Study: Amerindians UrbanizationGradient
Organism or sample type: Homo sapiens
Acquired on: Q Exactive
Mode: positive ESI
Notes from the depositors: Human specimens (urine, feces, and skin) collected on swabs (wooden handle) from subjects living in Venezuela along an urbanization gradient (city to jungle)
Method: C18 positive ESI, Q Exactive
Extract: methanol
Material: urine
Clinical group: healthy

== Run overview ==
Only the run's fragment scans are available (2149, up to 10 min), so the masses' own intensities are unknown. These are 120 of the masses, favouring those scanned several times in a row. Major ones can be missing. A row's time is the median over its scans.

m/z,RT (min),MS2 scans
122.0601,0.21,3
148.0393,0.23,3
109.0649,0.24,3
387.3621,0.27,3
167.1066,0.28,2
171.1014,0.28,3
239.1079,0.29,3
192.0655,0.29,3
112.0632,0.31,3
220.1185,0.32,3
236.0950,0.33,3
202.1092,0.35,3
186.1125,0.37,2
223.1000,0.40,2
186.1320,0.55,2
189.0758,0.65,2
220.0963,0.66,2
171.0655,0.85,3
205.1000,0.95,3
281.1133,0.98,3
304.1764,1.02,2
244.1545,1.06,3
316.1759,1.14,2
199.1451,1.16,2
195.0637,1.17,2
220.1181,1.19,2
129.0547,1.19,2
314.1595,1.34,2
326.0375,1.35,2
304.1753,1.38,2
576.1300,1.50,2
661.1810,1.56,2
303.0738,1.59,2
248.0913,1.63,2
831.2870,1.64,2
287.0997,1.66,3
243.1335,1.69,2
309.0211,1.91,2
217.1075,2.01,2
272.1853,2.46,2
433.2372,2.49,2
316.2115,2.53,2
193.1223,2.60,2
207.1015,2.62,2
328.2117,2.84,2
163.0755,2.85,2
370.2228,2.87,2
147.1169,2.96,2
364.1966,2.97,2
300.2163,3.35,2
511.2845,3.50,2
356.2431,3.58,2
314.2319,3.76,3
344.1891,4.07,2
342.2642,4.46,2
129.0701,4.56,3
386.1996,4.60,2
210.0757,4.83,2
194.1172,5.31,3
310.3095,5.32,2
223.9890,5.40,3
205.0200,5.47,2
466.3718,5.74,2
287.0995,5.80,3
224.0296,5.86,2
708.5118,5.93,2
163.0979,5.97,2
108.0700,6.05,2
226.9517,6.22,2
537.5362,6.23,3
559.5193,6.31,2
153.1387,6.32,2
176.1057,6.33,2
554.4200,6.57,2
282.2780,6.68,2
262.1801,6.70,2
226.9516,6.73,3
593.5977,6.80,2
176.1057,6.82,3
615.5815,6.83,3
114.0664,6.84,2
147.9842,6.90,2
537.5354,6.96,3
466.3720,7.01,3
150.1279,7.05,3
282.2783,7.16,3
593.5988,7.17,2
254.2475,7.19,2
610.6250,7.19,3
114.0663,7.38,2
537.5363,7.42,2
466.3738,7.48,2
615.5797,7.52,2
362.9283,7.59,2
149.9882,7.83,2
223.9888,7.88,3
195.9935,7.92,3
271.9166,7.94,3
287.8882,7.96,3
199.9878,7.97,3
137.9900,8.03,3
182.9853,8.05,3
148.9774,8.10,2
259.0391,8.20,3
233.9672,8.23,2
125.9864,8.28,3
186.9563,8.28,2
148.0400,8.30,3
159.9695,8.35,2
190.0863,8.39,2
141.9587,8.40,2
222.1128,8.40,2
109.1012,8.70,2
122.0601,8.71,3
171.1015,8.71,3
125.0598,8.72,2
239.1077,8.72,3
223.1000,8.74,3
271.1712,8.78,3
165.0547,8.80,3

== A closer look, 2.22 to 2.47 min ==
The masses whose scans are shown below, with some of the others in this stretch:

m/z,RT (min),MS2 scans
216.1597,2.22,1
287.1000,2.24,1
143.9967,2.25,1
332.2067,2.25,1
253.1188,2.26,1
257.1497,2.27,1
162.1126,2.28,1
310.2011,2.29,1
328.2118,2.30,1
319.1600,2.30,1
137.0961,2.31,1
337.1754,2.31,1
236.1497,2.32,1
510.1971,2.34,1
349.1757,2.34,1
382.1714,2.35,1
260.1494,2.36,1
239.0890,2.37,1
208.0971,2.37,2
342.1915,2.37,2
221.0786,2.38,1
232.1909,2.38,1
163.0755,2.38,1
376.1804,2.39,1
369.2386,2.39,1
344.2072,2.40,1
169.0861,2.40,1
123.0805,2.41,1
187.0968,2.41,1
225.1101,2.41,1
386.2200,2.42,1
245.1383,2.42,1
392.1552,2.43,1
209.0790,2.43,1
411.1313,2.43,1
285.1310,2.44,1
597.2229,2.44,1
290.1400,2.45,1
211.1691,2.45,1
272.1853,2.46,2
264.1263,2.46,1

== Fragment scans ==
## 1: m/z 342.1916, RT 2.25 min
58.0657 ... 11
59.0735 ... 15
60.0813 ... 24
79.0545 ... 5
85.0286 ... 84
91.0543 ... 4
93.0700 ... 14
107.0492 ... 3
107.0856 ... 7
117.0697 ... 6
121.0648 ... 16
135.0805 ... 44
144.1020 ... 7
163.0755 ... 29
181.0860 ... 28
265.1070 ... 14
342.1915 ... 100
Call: CAR 10:3;O2, C17H27NO6, [M+H]+; acylcarnitine by its class-specific fragments.

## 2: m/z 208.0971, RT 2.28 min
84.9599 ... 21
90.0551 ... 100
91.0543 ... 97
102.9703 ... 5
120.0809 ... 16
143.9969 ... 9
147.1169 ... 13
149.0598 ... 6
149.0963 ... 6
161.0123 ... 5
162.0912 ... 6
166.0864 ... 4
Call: Likely formula C11H13NO3 ([M+H]+, ion C11H14NO3+).
Possible structures for C11H13NO3 [M+H]+ (probability): phenylacetylalanine, CC(NC(=O)Cc1ccccc1)C(=O)O (0.20); none of these (0.80)

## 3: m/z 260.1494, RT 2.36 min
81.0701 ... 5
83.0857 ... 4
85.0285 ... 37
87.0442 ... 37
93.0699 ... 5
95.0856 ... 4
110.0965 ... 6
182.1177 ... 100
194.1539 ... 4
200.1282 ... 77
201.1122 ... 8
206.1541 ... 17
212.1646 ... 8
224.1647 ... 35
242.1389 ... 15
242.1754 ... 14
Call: Ion formula C12H22NO5+; adduct and structure open.

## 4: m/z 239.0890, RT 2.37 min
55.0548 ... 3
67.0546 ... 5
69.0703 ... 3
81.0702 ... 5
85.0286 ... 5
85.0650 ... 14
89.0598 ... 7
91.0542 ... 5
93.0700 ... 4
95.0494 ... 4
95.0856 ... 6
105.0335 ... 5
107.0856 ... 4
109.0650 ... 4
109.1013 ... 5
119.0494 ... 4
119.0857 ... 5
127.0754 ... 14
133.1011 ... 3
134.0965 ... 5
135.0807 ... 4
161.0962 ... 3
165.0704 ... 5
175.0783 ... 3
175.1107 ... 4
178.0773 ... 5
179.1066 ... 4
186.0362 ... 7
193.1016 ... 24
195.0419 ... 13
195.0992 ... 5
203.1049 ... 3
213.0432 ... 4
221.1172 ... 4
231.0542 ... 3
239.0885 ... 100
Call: Likely formula C10H16O5 ([M+Na]+, ion C10H16NaO5+). Another ion of the same compound would help confirm this.

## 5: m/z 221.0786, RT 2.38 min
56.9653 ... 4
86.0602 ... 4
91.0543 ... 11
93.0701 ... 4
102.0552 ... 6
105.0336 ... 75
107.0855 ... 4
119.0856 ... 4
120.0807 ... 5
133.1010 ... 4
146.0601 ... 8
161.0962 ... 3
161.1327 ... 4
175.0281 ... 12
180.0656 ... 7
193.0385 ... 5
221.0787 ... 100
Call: Likely formula C10H14O4 ([M+Na]+, ion C10H14NaO4+). Another ion of the same compound would help confirm this.

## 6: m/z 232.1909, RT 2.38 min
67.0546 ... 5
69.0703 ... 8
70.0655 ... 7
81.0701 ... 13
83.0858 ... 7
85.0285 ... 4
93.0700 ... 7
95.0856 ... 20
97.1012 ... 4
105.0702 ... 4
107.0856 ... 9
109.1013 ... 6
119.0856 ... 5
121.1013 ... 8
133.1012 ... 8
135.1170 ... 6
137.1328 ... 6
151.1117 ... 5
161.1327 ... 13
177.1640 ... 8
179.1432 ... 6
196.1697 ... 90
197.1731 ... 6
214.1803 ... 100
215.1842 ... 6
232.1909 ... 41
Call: Likely formula C12H25NO3 ([M+H]+, ion C12H26NO3+).

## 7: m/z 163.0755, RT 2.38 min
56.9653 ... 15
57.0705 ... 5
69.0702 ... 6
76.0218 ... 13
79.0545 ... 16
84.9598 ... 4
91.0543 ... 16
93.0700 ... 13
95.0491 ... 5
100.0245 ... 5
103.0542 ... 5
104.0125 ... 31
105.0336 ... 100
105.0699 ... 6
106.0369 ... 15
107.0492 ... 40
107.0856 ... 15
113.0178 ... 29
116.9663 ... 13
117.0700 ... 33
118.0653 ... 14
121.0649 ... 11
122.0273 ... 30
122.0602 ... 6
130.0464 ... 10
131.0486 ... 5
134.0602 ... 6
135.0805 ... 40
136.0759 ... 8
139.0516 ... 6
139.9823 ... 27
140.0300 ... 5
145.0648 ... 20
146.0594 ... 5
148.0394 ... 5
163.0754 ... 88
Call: Ion formula C10H11O2+; adduct and structure open.
Possible structures for C10H10O2 [M+H]+ (probability): Benzoylacetone, CC(=O)CC(=O)c1ccccc1 (0.21); 3-(4-methylpent-3-en-1-ynyl)-2H-furan-5-one, CC(C)=CC#CC1=CC(=O)OC1 (0.05); 4a,5-dihydro-4H-naphthalene-1,3-dione, O=C1CC(=O)C2=CC=CCC2C1 (0.04); none of these (0.70)

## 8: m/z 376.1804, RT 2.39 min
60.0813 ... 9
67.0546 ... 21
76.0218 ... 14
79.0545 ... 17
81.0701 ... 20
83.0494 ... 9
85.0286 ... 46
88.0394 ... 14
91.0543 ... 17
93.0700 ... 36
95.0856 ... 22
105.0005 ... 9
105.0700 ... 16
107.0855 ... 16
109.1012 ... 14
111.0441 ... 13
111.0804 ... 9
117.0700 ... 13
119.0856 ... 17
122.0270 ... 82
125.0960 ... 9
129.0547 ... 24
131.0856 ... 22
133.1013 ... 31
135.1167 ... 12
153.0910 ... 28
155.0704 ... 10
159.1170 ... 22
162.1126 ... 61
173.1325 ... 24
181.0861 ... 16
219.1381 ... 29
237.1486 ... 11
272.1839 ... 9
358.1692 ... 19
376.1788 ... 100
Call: Tentative composition C17H30NO6S+. A better scan would help confirm this.

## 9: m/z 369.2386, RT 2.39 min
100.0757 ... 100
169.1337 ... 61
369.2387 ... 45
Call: Tentative composition C19H33N2O5+.

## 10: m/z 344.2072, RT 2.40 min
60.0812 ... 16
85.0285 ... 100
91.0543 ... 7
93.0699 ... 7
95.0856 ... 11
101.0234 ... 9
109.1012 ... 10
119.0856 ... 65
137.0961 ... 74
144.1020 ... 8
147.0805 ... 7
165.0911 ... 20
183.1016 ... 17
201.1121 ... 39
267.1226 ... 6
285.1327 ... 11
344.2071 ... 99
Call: [M+H]+ of CAR 10:2;O2, C17H29NO6 (rule-based lipid annotation). Only the carbons, unsaturation and extra oxygens of the chain are known.

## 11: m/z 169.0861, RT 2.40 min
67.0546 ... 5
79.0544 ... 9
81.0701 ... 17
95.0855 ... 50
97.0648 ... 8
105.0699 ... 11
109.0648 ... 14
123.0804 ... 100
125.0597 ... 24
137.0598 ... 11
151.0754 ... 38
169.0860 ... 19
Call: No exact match. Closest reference: Terrein, CCCC1CC(=O)C(=O)C1=O ([M+H]+ 155.0703), shifted by +14.0157 (+CH2). Ion C9H13O3+, neutral C9H12O3. Likely change: one more CH2 (methylated form or homolog). The formula is firmer than the structure.

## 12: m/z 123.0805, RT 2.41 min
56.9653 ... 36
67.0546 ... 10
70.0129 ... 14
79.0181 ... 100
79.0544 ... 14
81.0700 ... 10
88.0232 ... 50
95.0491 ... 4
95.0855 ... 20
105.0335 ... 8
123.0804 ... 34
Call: Likely formula C8H10O ([M+H]+, ion C8H11O+).

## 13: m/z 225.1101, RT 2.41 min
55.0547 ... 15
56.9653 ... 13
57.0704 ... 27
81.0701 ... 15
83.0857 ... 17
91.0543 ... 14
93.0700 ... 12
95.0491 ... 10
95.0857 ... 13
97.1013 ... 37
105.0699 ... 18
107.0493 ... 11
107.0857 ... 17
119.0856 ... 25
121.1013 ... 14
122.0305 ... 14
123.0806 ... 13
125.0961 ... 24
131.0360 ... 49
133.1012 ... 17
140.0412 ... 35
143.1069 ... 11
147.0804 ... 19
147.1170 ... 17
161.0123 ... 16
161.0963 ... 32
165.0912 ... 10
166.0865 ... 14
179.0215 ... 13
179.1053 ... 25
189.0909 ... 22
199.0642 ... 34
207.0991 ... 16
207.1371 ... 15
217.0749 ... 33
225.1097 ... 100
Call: Tentative composition C10H18NaO4+. A better scan would help confirm this.

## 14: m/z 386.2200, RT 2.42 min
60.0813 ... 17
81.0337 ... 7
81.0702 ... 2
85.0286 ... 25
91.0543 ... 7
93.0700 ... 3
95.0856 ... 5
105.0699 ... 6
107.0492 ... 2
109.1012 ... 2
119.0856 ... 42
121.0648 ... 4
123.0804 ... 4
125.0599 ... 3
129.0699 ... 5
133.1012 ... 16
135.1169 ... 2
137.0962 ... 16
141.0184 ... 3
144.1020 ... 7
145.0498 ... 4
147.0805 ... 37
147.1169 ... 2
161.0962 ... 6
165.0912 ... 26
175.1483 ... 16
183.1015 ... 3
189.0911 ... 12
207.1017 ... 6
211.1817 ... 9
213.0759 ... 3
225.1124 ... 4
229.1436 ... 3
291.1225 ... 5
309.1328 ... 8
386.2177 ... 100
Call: Likely formula C19H31NO7 ([M+H]+, ion C19H32NO7+). Class: Fatty Acyls.

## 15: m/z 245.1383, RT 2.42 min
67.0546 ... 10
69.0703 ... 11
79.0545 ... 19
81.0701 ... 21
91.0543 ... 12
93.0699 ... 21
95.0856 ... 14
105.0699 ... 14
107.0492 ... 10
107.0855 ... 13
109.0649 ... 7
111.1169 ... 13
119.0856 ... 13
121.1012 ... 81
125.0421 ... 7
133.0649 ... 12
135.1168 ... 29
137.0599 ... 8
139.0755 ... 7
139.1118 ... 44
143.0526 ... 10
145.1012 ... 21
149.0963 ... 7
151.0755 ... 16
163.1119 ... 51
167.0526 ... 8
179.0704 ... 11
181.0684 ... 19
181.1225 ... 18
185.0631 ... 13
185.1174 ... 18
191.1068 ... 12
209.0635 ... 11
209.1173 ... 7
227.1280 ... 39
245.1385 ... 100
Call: Likely formula C12H20O5 ([M+H]+, ion C12H21O5+).
Possible structures for C12H20O5 [M+H]+ (probability): Pandangolide 1a, CC1CCCCCC(O)C(=O)C(O)CC(=O)O1 (0.09); 6-[5-(carboxymethyl)oxolan-2-yl]hexanoic acid, O=C(O)CCCCCC1CCC(CC(=O)O)O1 (0.05); O=C(O)CCCCCCCC1OC(=O)CC1O (0.03); none of these (0.83)

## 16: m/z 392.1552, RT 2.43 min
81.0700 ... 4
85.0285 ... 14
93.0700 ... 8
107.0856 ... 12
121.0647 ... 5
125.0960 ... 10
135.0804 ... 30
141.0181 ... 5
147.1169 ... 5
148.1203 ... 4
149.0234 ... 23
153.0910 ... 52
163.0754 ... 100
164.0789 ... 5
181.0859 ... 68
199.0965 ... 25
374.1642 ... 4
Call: Likely formula C16H22O10 ([M+NH4]+, ion C16H26NO10+).
Possible structures for C16H22O10 [M+NH4]+ (probability): CC(=CC1C(C(=O)OC2OC(C(=O)O)C(O)C(O)C2O)C1(C)C)C(=O)O (0.13); none of these (0.87)

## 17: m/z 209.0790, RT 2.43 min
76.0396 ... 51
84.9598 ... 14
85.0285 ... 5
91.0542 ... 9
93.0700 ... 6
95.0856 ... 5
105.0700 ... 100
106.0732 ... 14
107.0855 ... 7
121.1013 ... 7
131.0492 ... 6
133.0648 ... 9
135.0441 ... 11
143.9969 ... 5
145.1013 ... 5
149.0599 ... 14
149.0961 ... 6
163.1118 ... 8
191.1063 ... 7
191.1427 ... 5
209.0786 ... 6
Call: Likely formula C9H14O4 ([M+Na]+, ion C9H14NaO4+). Another ion of the same compound would help confirm this.

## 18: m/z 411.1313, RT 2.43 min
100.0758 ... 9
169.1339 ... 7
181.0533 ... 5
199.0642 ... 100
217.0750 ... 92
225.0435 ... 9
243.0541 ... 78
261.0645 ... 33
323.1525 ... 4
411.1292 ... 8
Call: Reads as metal adduct ion.

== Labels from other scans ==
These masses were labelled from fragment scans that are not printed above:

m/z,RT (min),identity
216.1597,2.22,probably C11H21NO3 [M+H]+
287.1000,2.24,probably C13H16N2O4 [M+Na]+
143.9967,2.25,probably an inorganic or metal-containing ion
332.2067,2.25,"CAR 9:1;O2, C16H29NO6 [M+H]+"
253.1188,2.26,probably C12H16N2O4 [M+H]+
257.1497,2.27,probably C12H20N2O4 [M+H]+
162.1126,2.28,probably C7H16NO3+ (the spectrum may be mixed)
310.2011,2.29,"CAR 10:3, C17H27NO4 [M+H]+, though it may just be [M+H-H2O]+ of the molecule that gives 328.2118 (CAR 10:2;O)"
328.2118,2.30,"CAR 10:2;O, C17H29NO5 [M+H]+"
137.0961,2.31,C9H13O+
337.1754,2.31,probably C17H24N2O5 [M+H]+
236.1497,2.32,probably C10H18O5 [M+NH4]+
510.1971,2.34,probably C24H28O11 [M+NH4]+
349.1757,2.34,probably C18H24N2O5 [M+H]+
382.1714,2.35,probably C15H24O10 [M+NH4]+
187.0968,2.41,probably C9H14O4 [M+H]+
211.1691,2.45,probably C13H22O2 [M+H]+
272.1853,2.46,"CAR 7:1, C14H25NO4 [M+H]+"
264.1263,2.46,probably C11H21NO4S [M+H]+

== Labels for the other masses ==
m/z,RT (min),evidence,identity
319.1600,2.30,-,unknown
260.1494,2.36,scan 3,C12H22NO5+
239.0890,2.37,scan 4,probably C10H16O5 [M+Na]+
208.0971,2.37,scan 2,probably C11H13NO3 [M+H]+
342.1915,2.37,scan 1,"CAR 10:3;O2, C17H27NO6 [M+H]+"
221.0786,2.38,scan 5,probably C10H14O4 [M+Na]+
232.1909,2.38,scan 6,probably C12H25NO3 [M+H]+
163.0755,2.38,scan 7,C10H11O2+
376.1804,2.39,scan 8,tentatively C17H30NO6S+
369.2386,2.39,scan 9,tentatively C19H33N2O5+
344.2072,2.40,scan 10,"CAR 10:2;O2, C17H29NO6 [M+H]+"
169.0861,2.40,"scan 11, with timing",probably [M+H-H2O]+ of the molecule that gives 187.0968 (C9H14O4)
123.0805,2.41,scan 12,probably C8H10O [M+H]+
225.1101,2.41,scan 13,tentatively C10H18NaO4+
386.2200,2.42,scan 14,probably C19H31NO7 [M+H]+
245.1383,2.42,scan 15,probably C12H20O5 [M+H]+
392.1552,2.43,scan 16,probably C16H22O10 [M+NH4]+
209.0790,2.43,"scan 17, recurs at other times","probably C9H14O4 [M+Na]+ (perhaps background, or a peak's tail)"
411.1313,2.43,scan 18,probably a metal adduct ion
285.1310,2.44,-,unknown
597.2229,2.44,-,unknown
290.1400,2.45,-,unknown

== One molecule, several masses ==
- At 2.41 min, 2 masses probably come from one molecule, C9H14O4: 187.0968 [M+H]+ and 169.0861 [M+H-H2O]+.